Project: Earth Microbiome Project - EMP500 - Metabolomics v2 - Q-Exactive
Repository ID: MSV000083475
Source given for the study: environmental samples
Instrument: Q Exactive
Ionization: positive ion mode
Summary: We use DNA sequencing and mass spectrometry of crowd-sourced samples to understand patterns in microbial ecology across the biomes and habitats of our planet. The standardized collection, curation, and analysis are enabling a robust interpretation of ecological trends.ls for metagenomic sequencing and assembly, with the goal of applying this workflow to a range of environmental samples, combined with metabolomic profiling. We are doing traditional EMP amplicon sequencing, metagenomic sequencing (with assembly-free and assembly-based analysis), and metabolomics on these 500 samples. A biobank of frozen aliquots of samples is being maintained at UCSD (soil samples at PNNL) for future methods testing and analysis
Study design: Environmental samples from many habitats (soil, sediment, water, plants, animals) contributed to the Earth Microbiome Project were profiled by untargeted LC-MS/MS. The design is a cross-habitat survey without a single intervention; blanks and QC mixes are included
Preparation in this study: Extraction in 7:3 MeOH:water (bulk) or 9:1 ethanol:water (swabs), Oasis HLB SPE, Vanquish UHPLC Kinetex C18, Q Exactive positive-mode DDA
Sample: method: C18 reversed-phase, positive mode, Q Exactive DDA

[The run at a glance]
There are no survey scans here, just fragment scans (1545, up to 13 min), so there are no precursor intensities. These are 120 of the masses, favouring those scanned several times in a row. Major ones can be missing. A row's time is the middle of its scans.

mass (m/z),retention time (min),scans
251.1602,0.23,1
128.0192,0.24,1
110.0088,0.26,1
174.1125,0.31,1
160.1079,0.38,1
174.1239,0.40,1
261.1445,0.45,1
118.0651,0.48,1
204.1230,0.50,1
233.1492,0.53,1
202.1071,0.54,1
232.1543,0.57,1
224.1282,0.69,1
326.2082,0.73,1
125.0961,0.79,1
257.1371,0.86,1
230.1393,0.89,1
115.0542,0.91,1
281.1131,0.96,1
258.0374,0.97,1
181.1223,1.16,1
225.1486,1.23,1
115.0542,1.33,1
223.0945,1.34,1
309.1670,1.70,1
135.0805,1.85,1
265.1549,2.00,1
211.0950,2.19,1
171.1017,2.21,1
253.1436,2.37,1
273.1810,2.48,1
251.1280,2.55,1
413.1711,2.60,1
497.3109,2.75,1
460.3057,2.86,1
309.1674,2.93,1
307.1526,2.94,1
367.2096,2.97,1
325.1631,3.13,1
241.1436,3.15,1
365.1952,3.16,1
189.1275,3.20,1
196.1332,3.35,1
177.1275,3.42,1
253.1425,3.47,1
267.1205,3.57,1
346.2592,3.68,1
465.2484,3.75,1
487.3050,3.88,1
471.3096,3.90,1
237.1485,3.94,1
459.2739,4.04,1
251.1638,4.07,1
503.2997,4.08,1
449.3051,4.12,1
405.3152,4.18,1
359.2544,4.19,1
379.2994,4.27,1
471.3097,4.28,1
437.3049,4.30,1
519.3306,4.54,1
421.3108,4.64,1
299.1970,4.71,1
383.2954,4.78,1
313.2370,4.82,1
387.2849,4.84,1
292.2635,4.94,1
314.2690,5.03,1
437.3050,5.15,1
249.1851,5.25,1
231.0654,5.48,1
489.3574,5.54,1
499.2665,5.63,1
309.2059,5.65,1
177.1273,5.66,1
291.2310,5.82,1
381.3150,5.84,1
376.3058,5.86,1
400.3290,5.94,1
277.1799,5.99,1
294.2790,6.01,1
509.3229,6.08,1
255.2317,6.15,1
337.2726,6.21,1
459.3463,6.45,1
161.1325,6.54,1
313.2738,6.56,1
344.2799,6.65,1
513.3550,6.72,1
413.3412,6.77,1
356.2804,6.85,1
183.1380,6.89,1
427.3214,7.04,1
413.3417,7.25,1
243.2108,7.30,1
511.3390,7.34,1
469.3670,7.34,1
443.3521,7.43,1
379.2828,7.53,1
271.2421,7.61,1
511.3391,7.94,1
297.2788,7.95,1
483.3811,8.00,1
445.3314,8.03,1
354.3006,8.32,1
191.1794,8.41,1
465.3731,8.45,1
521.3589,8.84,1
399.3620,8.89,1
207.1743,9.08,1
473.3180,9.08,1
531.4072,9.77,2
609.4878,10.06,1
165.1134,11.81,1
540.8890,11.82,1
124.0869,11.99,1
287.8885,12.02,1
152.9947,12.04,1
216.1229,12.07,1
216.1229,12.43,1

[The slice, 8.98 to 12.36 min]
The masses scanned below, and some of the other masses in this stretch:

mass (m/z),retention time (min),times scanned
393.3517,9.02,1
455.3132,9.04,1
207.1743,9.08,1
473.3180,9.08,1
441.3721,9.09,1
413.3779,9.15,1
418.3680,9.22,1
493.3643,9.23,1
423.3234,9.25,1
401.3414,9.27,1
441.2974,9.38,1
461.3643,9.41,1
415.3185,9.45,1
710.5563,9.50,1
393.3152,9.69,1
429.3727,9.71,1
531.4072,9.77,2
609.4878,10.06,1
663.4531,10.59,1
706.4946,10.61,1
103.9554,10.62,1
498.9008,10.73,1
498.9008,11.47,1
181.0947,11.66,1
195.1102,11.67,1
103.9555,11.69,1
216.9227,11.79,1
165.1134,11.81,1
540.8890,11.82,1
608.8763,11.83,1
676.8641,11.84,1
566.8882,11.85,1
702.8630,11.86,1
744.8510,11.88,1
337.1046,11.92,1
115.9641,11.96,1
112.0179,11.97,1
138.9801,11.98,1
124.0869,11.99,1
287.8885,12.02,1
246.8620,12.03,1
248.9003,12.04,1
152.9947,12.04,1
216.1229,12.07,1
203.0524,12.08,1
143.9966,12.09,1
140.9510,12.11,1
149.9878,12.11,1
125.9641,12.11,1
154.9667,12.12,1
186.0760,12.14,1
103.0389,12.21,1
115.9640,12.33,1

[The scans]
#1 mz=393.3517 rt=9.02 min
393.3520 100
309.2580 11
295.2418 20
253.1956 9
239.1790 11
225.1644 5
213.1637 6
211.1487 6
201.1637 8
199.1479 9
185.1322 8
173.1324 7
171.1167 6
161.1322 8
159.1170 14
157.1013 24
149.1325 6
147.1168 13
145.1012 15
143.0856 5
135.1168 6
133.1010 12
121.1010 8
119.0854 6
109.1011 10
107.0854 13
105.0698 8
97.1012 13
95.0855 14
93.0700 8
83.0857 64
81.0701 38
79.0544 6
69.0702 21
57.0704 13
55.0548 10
Best ion formula, uncertain: C29H45+.
Peak assignments: m/z 55.0548 C4H7+; m/z 57.0704 C4H9+; m/z 69.0702 C5H9+; m/z 79.0544 C6H7+; m/z 81.0701 C6H9+; m/z 83.0857 C6H11+; m/z 93.0700 C7H9+; m/z 95.0855 C7H11+; m/z 97.1012 C7H13+; m/z 105.0698 C8H9+; m/z 107.0854 C8H11+; m/z 109.1011 C8H13+; m/z 119.0854 C9H11+; m/z 143.0856 C11H11+; m/z 157.1013 C12H13+; m/z 171.1167 C13H15+; m/z 185.1322 C14H17+; m/z 199.1479 C15H19+; m/z 201.1637 C15H21+; m/z 211.1487 C16H19+; m/z 213.1637 C16H21+; m/z 225.1644 C17H21+; m/z 239.1790 C18H23+; m/z 253.1956 C19H25+; m/z 295.2418 C22H31+; m/z 309.2580 C23H33+; m/z 393.3520 C29H45+ (precursor)
Candidates, with the chance of each: 8% 7alpha-Hydroxystigmasterol, CCC(C=CC(C)C1CCC2C3C(O)C=C4CC(O)CCC4(C)C3CCC12C)C(C)C as [M+H-2H2O]+; 5% CCC(C=CC(C)C1CCC2C3C=CC4=CC=CCC4(C)C3CCC12C)C(C)C as [M+H]+; 5% CCC(C=CC(C)C1CCC2C3CC=C4CC(O)CC(O)C4(C)C3CCC12C)C(C)C as [M+H-2H2O]+; 82% something else

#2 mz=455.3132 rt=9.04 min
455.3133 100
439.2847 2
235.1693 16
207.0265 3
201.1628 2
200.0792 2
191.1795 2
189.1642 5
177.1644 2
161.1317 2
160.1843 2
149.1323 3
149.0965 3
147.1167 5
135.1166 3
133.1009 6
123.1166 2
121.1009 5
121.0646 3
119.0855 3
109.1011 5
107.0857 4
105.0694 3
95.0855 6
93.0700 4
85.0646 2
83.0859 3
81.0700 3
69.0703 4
Best ion formula, uncertain: C27H44NaO4+.
Peak assignments: m/z 69.0703 C5H9+; m/z 81.0700 C6H9+; m/z 83.0859 C6H11+; m/z 85.0646 C5H9O+; m/z 93.0700 C7H9+; m/z 95.0855 C7H11+; m/z 105.0694 C8H9+; m/z 107.0857 C8H11+; m/z 109.1011 C8H13+; m/z 119.0855 C9H11+; m/z 121.0646 C8H9O+; m/z 149.0965 C10H13O+; m/z 177.1644 C13H21+; m/z 189.1642 C14H21+; m/z 191.1795 C14H23+; m/z 201.1628 C15H21+; m/z 235.1693 C15H23O2+; m/z 455.3133 C27H44NaO4+ (precursor)
Candidates for C27H44O4 [M+Na]+, with the chance of each: 11% Calcitetrol, C=C1C(=CC=C2CCCC3(C)C2CCC3C(C)CCC(O)C(C)(C)O)CC(O)CC1O; 89% something else

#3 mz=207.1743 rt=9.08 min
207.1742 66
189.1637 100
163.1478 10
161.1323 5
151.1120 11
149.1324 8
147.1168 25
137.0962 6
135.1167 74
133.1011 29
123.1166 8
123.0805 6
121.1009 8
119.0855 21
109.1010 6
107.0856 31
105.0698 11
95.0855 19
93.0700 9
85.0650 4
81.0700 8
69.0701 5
Composition C14H23O+; not identified further.
Peak assignments: m/z 69.0701 C5H9+; m/z 81.0700 C6H9+; m/z 93.0700 C7H9+; m/z 95.0855 C7H11+; m/z 105.0698 C8H9+; m/z 107.0856 C8H11+; m/z 109.1010 C8H13+; m/z 119.0855 C9H11+; m/z 123.0805 C8H11O+; m/z 137.0962 C9H13O+; m/z 151.1120 C10H15O+; m/z 163.1478 C12H19+; m/z 189.1637 C14H21+; m/z 207.1742 C14H23O+ (precursor)

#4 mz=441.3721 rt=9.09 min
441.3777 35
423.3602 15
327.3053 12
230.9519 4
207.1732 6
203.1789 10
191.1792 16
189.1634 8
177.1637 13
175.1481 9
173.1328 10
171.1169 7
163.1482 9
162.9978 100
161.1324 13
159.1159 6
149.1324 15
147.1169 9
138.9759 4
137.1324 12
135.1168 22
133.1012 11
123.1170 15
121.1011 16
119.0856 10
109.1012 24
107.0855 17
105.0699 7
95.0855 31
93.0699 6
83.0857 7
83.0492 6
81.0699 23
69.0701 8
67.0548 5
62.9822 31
Likely formula C30H48O2 ([M+H]+, ion C30H49O2+).
Peak assignments: m/z 67.0548 C5H7+; m/z 69.0701 C5H9+; m/z 81.0699 C6H9+; m/z 83.0492 C5H7O+; m/z 83.0857 C6H11+; m/z 93.0699 C7H9+; m/z 95.0855 C7H11+; m/z 105.0699 C8H9+; m/z 107.0855 C8H11+; m/z 109.1012 C8H13+; m/z 119.0856 C9H11+; m/z 137.1324 C10H17+; m/z 163.1482 C12H19+; m/z 171.1169 C13H15+; m/z 175.1481 C13H19+; m/z 177.1637 C13H21+; m/z 189.1634 C14H21+; m/z 191.1792 C14H23+; m/z 203.1789 C15H23+; m/z 327.3053 C24H39+; m/z 441.3777 C30H49O2+ (precursor)

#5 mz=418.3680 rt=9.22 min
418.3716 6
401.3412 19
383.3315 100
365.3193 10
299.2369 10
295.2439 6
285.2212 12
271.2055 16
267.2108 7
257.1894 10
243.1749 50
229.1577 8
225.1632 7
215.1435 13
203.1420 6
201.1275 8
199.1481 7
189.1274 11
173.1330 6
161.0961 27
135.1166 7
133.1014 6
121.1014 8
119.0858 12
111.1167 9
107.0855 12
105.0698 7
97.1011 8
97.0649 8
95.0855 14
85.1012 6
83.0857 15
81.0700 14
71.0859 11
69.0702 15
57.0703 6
Composition C27H48NO2+; not identified further.
Peak assignments: m/z 57.0703 C4H9+; m/z 69.0702 C5H9+; m/z 71.0859 C5H11+; m/z 81.0700 C6H9+; m/z 83.0857 C6H11+; m/z 85.1012 C6H13+; m/z 95.0855 C7H11+; m/z 97.0649 C6H9O+; m/z 97.1011 C7H13+; m/z 105.0698 C8H9+; m/z 107.0855 C8H11+; m/z 111.1167 C8H15+; m/z 119.0858 C9H11+; m/z 161.0961 C11H13O+; m/z 189.1274 C13H17O+; m/z 199.1481 C15H19+; m/z 201.1275 C14H17O+; m/z 215.1435 C15H19O+; m/z 225.1632 C17H21+; m/z 229.1577 C16H21O+; m/z 365.3193 C27H41+; m/z 383.3315 C27H43O+; m/z 401.3412 C27H45O2+; m/z 418.3716 C27H48NO2+ (precursor)

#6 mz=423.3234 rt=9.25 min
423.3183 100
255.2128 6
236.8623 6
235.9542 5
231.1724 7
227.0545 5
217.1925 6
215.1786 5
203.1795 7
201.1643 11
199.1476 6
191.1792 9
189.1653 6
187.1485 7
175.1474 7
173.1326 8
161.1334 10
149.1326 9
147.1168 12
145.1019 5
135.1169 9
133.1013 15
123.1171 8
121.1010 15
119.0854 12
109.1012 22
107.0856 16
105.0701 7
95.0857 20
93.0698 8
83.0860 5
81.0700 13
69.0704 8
Tentative formulas, best first: C22H48O5P+, score 0.65; C27H44NaO2+, score 0.09. The first would be C22H47O5P as [M+H]+. If C22H48O5P+: assigned product ions: 215.1786 C16H23+, 203.1795 C15H23+, 201.1643 C15H21+, 199.1476 C15H19+, 191.1792 C14H23+, 187.1485 C14H19+, 175.1474 C13H19+, 119.0854 C9H11+, 109.1012 C8H13+, 107.0856 C8H11+, 105.0701 C8H9+, 95.0857 C7H11+, 93.0698 C7H9+, 83.0860 C6H11+, 81.0700 C6H9+, 69.0704 C5H9+. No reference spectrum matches.

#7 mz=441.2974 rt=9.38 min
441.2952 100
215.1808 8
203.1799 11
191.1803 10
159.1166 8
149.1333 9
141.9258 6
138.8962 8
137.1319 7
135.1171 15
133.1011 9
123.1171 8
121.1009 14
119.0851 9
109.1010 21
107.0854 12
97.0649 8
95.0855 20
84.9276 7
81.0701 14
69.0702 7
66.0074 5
Best ion formula, uncertain: C26H42NaO4+.
Peak assignments: m/z 69.0702 C5H9+; m/z 81.0701 C6H9+; m/z 95.0855 C7H11+; m/z 97.0649 C6H9O+; m/z 107.0854 C8H11+; m/z 109.1010 C8H13+; m/z 119.0851 C9H11+; m/z 137.1319 C10H17+; m/z 191.1803 C14H23+; m/z 203.1799 C15H23+; m/z 441.2952 C26H42NaO4+ (precursor)
Candidates for C26H42O4 [M+Na]+, with the chance of each: 34% Maxacalcitol, C=C1C(=CC=C2CCCC3(C)C2CCC3C(C)OCCC(C)(C)O)CC(O)CC1O; 4% C=C1C(=CC=C2CCCC3(C)C2CCC3C(C)COCC(C)(C)O)CC(O)CC1O; 62% something else

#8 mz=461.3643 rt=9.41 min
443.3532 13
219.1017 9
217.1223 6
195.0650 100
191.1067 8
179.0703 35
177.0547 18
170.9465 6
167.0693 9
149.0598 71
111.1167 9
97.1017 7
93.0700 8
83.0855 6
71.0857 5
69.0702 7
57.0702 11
Tentatively Cc1c(C)c2c(c(C(=O)O)c1O)CCC(C)(CCCC(C)CCCC(C)CCCC(C)C)O2 or a related isomer (C29H48O4, [M+H]+). Class: Prenol lipids.
Peak assignments: m/z 57.0702 C4H9+; m/z 69.0702 C5H9+; m/z 71.0857 C5H11+; m/z 83.0855 C6H11+; m/z 93.0700 C7H9+; m/z 97.1017 C7H13+; m/z 111.1167 C8H15+; m/z 149.0598 C9H9O2+; m/z 177.0547 C10H9O3+; m/z 179.0703 C10H11O3+; m/z 191.1067 C12H15O2+; m/z 195.0650 C10H11O4+; m/z 217.1223 C14H17O2+; m/z 219.1017 C13H15O3+; m/z 443.3532 C29H47O3+
Candidates for C29H48O4 [M+H]+, with the chance of each: 11% Cc1c(C)c2c(c(C(=O)O)c1O)CCC(C)(CCCC(C)CCCC(C)CCCC(C)C)O2; 4% Cc1c(O)c(C)c(C(=O)O)c2c1CCC(C)(CCCC(C)CCCC(C)CCCC(C)C)O2; 3% Cc1cc(OCC(=O)O)cc2c1OC(C)(CCCC(C)CCCC(C)CCCC(C)C)CC2; 3% Cc1c(O)c(C(=O)O)c(C)c2c1CCC(C)(CCCC(C)CCCC(C)CCCC(C)C)O2 (in silico); 79% something else

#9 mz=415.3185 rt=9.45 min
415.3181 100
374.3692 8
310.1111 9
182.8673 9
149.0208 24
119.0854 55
Composition C25H44NaO3+; not identified further. Another ion of the same compound would help confirm this.
Peak assignments: m/z 119.0854 C9H11+; m/z 149.0208 C6H6NaO3+; m/z 415.3181 C25H44NaO3+ (precursor)

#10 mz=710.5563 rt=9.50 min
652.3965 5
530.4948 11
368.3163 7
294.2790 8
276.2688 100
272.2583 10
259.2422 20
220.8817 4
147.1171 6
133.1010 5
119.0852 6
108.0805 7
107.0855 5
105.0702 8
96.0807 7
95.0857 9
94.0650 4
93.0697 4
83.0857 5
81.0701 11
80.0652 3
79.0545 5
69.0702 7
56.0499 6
Composition C41H76NO8+; not identified further. Class: Sphingolipids.
Peak assignments: m/z 56.0499 C3H6N+; m/z 69.0702 C5H9+; m/z 79.0545 C6H7+; m/z 81.0701 C6H9+; m/z 83.0857 C6H11+; m/z 95.0857 C7H11+; m/z 96.0807 C6H10N+; m/z 105.0702 C8H9+; m/z 107.0855 C8H11+; m/z 108.0805 C7H10N+; m/z 119.0852 C9H11+; m/z 259.2422 C19H31+; m/z 272.2583 C16H34NO2+; m/z 276.2688 C19H34N+; m/z 294.2790 C19H36NO+; m/z 368.3163 C22H42NO3+; m/z 530.4948 C35H64NO2+

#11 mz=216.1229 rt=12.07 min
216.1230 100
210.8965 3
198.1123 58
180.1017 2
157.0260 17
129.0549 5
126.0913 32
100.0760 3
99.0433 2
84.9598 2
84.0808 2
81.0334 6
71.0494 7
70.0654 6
Composition C10H18NO4+; not identified further.
Peak assignments: m/z 70.0654 C4H8N+; m/z 71.0494 C4H7O+; m/z 81.0334 C5H5O+; m/z 100.0760 C5H10NO+; m/z 126.0913 C7H12NO+; m/z 129.0549 C6H9O3+; m/z 198.1123 C10H16NO3+; m/z 216.1230 C10H18NO4+ (precursor)

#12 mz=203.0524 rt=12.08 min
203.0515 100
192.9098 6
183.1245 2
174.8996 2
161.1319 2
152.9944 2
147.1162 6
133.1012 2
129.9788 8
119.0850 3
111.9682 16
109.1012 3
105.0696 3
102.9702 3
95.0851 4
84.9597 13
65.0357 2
By mass alone: 105.0696 C8H9+. No formula scored well. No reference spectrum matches.

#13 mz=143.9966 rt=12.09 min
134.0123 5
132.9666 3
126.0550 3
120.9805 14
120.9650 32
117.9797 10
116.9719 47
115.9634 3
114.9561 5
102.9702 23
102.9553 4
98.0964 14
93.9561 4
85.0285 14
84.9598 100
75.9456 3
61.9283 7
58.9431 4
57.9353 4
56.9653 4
Reads as inorganic or metal-containing ion.

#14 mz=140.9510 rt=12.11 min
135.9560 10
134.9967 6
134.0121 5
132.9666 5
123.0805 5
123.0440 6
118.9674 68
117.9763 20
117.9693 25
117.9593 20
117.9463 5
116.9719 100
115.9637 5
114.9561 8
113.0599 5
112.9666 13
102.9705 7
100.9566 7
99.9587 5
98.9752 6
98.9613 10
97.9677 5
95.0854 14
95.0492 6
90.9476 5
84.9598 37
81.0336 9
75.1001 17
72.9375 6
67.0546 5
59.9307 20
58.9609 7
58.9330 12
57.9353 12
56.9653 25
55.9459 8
Reads as inorganic or metal-containing ion.

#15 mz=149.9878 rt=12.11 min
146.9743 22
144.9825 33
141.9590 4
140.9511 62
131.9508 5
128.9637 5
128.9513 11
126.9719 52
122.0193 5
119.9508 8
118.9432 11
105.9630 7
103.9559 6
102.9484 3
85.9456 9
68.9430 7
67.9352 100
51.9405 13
Reads as inorganic or metal-containing ion.

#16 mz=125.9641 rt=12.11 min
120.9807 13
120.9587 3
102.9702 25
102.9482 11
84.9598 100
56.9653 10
Reads as inorganic or metal-containing ion.

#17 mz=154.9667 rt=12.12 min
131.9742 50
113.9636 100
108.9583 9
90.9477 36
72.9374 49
Reads as inorganic or metal-containing ion.

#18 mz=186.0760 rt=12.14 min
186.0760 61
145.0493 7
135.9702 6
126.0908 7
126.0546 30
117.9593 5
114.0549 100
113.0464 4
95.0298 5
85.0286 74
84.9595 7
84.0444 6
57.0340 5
Composition C8H12NO4+; not identified further.
Peak assignments: m/z 57.0340 C3H5O+; m/z 84.0444 C4H6NO+; m/z 85.0286 C4H5O2+; m/z 114.0549 C5H8NO2+; m/z 126.0546 C6H8NO2+; m/z 145.0493 C6H9O4+; m/z 186.0760 C8H12NO4+ (precursor)

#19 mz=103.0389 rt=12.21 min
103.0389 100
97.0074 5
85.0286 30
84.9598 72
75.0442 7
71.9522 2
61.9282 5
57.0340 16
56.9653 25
Likely formula C4H6O3 ([M+H]+, ion C4H7O3+).

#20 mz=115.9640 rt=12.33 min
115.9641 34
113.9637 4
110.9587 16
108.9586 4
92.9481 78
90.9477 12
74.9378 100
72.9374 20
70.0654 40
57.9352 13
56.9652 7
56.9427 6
Reads as inorganic or metal-containing ion.

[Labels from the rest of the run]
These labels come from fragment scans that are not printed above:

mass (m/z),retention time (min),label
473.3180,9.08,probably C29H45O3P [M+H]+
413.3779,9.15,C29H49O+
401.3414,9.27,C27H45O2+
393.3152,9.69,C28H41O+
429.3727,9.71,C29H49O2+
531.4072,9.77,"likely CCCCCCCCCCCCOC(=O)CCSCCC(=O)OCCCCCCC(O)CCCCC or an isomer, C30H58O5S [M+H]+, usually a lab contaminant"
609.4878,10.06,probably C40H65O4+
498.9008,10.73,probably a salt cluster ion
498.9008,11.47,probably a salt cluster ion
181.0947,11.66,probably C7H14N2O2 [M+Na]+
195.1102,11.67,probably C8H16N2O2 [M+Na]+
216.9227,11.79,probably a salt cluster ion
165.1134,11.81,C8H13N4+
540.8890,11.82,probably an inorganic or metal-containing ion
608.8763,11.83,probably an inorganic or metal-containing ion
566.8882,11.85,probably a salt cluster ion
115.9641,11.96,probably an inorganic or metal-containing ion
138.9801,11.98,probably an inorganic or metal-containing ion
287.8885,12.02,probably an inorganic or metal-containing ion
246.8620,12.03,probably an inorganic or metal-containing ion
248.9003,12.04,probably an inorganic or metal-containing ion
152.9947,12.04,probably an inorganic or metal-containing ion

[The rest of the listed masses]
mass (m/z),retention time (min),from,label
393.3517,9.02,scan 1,tentatively C29H45+
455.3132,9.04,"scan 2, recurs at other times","tentatively C27H44NaO4+ (perhaps background, or a peak's tail)"
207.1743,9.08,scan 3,C14H23O+
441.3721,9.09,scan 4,probably C30H48O2 [M+H]+
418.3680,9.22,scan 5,C27H48NO2+
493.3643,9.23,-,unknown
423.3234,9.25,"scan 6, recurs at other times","unknown (perhaps background, or a peak's tail)"
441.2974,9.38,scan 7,tentatively C26H42NaO4+
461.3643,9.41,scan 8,"tentatively Cc1c(C)c2c(c(C(=O)O)c1O)CCC(C)(CCCC(C)CCCC(C)CCCC(C)C)O2 or an isomer, C29H48O4 [M+H]+"
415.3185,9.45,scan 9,probably C25H44NaO3+
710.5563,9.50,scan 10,C41H76NO8+
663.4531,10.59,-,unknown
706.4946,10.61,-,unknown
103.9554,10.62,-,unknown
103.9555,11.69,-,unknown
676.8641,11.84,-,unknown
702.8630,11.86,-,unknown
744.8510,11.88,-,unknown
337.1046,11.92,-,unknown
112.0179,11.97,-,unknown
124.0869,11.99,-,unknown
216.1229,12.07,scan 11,C10H18NO4+
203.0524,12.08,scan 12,unknown
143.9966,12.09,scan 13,probably an inorganic or metal-containing ion
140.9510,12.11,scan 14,probably an inorganic or metal-containing ion
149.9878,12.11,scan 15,probably an inorganic or metal-containing ion
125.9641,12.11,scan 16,probably an inorganic or metal-containing ion
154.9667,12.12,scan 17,probably an inorganic or metal-containing ion
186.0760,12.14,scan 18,C8H12NO4+
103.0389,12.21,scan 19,probably C4H6O3 [M+H]+
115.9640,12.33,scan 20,probably an inorganic or metal-containing ion